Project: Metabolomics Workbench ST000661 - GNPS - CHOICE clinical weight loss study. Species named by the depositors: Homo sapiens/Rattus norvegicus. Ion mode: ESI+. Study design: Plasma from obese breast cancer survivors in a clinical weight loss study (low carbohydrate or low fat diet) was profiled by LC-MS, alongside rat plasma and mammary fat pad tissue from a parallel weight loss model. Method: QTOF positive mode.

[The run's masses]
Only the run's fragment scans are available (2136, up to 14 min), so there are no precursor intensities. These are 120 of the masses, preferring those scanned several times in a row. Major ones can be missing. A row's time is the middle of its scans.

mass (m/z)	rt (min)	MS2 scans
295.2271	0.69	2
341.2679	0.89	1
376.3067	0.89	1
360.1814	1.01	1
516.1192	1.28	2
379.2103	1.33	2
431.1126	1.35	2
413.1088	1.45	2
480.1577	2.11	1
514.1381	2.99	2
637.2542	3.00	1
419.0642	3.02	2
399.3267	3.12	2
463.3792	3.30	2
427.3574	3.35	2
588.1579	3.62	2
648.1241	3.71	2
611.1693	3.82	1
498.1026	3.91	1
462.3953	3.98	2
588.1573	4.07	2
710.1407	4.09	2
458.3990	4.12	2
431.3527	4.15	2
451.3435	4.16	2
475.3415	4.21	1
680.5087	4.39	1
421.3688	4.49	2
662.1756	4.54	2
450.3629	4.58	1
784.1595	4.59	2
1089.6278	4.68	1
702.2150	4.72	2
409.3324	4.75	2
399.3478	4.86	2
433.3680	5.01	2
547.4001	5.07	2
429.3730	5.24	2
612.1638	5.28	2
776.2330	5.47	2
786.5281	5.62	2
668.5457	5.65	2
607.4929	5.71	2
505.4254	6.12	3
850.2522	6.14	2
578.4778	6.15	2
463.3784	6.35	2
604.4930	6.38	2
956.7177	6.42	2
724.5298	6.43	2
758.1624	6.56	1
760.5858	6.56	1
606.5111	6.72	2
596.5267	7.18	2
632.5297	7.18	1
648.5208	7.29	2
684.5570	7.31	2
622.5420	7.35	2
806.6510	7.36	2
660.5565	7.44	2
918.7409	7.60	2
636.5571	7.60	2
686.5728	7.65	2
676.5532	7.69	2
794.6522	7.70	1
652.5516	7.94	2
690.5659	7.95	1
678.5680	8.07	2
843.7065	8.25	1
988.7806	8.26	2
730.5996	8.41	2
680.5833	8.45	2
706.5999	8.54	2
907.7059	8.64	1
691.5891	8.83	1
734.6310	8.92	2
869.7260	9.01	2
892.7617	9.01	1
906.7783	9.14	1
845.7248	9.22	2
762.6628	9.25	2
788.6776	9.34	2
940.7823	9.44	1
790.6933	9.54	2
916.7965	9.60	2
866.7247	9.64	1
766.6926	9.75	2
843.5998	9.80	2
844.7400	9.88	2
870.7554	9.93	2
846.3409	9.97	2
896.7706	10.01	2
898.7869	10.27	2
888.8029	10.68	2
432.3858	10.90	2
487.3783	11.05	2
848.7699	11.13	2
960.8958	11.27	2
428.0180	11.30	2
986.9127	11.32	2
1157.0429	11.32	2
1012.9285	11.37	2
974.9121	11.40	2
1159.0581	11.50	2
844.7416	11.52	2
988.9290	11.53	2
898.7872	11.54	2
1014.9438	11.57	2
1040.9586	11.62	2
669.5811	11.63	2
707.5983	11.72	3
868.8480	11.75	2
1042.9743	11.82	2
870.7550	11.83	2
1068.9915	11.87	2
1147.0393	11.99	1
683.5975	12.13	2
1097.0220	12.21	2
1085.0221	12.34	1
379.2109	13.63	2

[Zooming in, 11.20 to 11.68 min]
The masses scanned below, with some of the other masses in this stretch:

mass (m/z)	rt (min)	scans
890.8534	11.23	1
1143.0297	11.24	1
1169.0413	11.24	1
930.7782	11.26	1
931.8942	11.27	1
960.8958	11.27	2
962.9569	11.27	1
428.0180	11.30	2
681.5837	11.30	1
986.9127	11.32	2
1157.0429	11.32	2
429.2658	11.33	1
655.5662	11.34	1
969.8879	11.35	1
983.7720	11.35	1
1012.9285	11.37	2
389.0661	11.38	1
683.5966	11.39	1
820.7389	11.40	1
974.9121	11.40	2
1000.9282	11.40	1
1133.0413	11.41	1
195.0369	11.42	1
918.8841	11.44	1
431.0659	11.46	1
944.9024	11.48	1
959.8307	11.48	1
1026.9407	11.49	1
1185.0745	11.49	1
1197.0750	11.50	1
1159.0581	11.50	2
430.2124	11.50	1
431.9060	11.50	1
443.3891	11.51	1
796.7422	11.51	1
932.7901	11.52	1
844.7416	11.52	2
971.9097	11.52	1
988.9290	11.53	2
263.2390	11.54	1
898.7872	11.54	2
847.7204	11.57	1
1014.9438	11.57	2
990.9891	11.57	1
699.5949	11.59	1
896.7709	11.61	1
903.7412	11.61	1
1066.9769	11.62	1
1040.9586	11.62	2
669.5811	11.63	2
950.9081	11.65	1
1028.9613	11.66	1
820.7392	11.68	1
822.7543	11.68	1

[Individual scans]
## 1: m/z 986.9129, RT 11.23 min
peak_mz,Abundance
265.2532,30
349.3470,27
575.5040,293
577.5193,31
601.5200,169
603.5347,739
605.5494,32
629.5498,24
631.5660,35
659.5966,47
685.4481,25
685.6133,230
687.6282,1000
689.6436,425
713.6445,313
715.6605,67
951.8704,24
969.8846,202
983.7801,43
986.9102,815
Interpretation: triacylglycerol; TG 60:3; C63H116O6; [M+NH4]+.

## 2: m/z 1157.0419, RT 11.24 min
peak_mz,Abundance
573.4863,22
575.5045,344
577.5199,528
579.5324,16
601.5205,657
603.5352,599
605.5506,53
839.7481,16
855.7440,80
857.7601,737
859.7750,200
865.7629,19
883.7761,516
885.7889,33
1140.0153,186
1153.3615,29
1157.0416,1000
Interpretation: Likely formula C73H134O8 ([M+NH4]+, ion C73H138NO8+).

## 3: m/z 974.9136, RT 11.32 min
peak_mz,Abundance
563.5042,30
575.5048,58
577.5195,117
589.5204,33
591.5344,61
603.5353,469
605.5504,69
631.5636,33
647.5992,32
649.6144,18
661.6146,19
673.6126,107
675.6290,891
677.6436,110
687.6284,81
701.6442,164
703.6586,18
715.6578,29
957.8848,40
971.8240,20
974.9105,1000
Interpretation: triacylglycerol; TG 59:2; C62H116O6; [M+NH4]+. Only the total of carbons and double bonds is known.

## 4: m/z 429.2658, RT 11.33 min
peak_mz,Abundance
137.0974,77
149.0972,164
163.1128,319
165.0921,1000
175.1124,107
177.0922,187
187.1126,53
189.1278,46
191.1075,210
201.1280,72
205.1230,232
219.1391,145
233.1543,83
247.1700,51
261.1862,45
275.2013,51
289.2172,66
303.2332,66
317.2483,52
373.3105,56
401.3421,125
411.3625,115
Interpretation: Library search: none. Tentative formulas, best first: C26H37O5+ 0.21. By mass alone: 165.0921 C10H13O2+, 163.1128 C11H15O+, 149.0972 C10H13O+, 137.0974 C9H13O+.

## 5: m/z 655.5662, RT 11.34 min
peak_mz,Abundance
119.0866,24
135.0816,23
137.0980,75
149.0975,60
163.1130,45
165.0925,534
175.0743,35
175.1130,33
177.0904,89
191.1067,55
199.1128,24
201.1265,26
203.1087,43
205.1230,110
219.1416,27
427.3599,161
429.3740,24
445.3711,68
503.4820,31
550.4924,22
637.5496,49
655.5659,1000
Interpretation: The ion is C43H75O4+.

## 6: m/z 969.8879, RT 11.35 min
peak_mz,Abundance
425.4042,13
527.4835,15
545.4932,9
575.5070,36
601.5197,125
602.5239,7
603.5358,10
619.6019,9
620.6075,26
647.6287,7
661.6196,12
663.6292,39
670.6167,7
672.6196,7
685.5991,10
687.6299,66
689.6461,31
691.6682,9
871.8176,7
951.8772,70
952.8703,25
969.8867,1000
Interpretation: Elutes with scan 1, and together they fit one molecule, C63H116O6, as [M+NH4]+ there and [M+H]+ here. So this ion is probably C63H117O6+.

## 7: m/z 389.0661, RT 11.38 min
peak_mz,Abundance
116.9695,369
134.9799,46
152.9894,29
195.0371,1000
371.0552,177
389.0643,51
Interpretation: The ion at 195.0371 would be the monomer if this is a proton-bound dimer. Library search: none. Tentative formulas, best first: C19H13F3N2O2P+ 0.80. The first would be C19H12F3N2O2P as [M+H]+. Mass differences fit H2O to 371.0552.

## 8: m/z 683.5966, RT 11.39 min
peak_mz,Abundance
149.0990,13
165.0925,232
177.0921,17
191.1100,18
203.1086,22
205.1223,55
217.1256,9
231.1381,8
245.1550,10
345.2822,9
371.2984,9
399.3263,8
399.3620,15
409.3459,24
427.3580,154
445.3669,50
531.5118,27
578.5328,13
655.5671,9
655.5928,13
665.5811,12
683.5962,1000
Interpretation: Best ion formula, uncertain: C45H79O4+. Confidence 0.73.

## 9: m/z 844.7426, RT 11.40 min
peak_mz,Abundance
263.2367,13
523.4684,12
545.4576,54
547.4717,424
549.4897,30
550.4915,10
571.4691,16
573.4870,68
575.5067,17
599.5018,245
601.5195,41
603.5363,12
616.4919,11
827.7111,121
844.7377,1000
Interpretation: triacylglycerol; TG 50:4; C53H94O6; [M+NH4]+.

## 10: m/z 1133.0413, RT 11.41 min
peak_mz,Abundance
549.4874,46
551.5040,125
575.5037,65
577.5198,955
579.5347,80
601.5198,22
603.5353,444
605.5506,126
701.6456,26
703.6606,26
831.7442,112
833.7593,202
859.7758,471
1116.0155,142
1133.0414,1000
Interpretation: The ion is C71H138NO8+.

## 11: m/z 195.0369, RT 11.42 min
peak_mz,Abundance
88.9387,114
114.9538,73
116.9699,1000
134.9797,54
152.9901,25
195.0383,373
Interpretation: Reads as inorganic or metal-containing ion. Confidence 0.80.

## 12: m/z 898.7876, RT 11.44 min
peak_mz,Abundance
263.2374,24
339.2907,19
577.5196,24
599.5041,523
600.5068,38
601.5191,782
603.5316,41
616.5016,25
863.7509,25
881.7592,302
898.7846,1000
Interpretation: triacylglycerol; TG 54:5; C57H100O6; [M+NH4]+. Sum composition; the individual chains are not resolved.

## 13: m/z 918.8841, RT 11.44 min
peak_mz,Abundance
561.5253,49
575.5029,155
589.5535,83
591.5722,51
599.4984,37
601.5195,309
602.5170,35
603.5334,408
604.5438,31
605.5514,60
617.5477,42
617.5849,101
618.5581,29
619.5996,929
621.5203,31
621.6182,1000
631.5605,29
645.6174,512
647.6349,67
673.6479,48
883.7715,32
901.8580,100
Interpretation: Fragments: 901.8580 C59H113O5+, 645.6174 C43H81O3+, 621.6182 C41H81O3+, 619.5996 C41H79O3+, 617.5849 C41H77O3+, 589.5535 C39H73O3+. Best ion formula, uncertain: C59H116NO5+.

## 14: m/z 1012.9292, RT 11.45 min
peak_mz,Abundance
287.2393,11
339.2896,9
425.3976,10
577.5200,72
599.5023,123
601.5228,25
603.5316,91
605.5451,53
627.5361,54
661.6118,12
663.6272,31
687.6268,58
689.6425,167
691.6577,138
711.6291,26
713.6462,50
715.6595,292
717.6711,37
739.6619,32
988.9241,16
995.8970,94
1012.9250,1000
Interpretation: [M+NH4]+ of TG 62:4, C65H118O6 (rule-based lipid annotation). Only the total of carbons and double bonds is known.

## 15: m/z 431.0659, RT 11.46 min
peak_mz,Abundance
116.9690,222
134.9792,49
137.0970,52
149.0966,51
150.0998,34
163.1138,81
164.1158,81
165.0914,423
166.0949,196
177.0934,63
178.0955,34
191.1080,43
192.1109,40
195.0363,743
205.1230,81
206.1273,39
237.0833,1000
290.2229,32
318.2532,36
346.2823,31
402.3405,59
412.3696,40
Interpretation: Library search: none. Formula: undetermined. By mass alone: 149.0966 C10H13O+, 137.0970 C9H13O+.

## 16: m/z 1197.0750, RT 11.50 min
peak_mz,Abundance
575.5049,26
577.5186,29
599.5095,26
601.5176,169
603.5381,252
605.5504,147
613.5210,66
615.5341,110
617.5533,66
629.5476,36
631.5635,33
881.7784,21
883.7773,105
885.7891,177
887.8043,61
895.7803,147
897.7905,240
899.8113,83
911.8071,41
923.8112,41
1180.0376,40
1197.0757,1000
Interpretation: Best ion formula, uncertain: C76H142NO8+.

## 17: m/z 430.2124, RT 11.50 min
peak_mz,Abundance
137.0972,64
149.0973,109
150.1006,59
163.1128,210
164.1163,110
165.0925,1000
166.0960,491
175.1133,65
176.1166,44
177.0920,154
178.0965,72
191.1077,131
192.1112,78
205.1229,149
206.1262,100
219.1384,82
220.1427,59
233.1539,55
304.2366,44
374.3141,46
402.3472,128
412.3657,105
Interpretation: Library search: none. Formula: undetermined. By mass alone: 163.1128 C11H15O+, 149.0973 C10H13O+, 137.0972 C9H13O+.

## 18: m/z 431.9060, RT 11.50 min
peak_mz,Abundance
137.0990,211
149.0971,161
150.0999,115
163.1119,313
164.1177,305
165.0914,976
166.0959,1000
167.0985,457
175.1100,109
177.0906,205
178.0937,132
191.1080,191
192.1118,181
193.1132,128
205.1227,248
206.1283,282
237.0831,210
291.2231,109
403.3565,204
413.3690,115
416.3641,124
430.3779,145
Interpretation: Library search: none. Formula: undetermined. By mass alone: 149.0971 C10H13O+.

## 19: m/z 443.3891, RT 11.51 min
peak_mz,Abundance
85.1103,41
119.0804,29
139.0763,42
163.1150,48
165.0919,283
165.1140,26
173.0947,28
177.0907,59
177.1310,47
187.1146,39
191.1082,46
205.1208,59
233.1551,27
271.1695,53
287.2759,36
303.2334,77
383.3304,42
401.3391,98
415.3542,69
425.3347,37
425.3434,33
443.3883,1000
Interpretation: Assigned product ions: 303.2334 C20H31O2+, 165.0919 C10H13O2+. Best ion formula, uncertain: C30H51O2+.

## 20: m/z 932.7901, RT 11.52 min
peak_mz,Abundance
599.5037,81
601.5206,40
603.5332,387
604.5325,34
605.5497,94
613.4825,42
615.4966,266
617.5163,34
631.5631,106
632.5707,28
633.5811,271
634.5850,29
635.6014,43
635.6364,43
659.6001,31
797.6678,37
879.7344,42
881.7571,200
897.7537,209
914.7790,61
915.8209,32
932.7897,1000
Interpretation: Best ion formula, uncertain: C57H106NO8+.

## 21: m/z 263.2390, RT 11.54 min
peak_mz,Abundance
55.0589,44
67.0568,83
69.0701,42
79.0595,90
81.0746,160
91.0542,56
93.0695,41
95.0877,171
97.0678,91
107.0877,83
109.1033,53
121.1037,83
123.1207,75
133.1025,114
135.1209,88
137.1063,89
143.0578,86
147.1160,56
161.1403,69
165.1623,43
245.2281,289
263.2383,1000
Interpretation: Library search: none. Formula: undetermined. Mass differences fit H2O to 245.2281. By mass alone: 69.0701 C5H9+.

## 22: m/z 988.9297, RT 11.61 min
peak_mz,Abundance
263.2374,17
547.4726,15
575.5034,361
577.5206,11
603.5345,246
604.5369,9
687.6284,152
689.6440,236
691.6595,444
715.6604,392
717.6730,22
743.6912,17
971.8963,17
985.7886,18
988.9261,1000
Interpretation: Fragments: 715.6604 C47H87O4+, 691.6595 C45H87O4+. Lipid: TG 60:2 (C63H118O6, [M+NH4]+). Sum composition; the individual chains are not resolved.

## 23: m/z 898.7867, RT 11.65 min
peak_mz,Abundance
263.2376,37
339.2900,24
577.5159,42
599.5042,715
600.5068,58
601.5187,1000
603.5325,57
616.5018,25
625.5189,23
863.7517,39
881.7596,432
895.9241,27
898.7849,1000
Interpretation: triacylglycerol; TG 54:5; C57H100O6; [M+NH4]+. Sum composition; the individual chains are not resolved.

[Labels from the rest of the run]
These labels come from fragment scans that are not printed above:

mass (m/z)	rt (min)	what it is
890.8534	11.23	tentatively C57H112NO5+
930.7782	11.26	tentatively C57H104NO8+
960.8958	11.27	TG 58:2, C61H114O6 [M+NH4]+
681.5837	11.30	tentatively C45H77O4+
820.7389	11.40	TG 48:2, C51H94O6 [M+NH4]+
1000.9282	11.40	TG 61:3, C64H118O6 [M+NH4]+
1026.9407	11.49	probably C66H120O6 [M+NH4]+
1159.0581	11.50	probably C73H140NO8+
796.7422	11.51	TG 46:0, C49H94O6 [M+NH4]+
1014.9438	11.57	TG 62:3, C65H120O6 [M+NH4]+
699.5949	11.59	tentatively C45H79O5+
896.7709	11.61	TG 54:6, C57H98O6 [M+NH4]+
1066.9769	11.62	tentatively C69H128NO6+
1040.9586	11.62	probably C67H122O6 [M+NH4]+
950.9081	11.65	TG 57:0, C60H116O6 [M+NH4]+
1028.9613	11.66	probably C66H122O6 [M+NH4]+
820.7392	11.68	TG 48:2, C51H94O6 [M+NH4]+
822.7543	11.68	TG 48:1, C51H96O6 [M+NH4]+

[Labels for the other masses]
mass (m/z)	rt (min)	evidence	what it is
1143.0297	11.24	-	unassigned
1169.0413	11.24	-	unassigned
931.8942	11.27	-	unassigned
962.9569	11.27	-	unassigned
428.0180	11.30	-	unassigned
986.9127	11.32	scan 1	TG 60:3, C63H116O6 [M+NH4]+
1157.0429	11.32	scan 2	probably C73H134O8 [M+NH4]+
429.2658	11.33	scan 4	unassigned
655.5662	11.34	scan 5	probably C43H75O4+
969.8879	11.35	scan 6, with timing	probably [M+H]+ of the molecule that gives 986.9127 (TG 60:3)
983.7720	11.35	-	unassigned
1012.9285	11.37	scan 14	TG 62:4, C65H118O6 [M+NH4]+
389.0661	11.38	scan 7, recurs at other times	unassigned (perhaps background, or a peak's tail)
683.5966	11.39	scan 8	tentatively C45H79O4+
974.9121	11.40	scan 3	TG 59:2, C62H116O6 [M+NH4]+
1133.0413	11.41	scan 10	probably C71H138NO8+
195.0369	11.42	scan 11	probably an inorganic or metal-containing ion
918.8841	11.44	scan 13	tentatively C59H116NO5+
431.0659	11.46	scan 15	unassigned
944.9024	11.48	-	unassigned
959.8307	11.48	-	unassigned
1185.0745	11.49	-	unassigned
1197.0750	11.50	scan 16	tentatively C76H142NO8+
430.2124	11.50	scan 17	unassigned
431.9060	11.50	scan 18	unassigned
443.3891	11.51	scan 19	tentatively C30H51O2+
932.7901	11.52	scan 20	tentatively C57H106NO8+
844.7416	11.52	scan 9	TG 50:4, C53H94O6 [M+NH4]+
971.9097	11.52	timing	probably [M+H]+ of the molecule that gives 988.9290 (TG 60:2)
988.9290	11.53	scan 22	TG 60:2, C63H118O6 [M+NH4]+
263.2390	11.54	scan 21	unassigned
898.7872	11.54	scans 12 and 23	TG 54:5, C57H100O6 [M+NH4]+
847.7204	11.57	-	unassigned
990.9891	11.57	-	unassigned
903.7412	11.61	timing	probably [M+Na]+ of the molecule that gives 898.7872 (TG 54:5)
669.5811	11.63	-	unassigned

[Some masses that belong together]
- At 11.32 min, 2 masses probably come from one molecule, TG 60:3 (C63H116O6): 986.9127 [M+NH4]+ and 969.8879 [M+H]+.
- At 11.53 min, 2 masses probably come from one molecule, TG 60:2 (C63H118O6): 988.9290 [M+NH4]+ and 971.9097 [M+H]+.
- At 11.54 min, 2 masses probably come from one molecule, TG 54:5 (C57H100O6): 898.7872 [M+NH4]+ and 903.7412 [M+Na]+.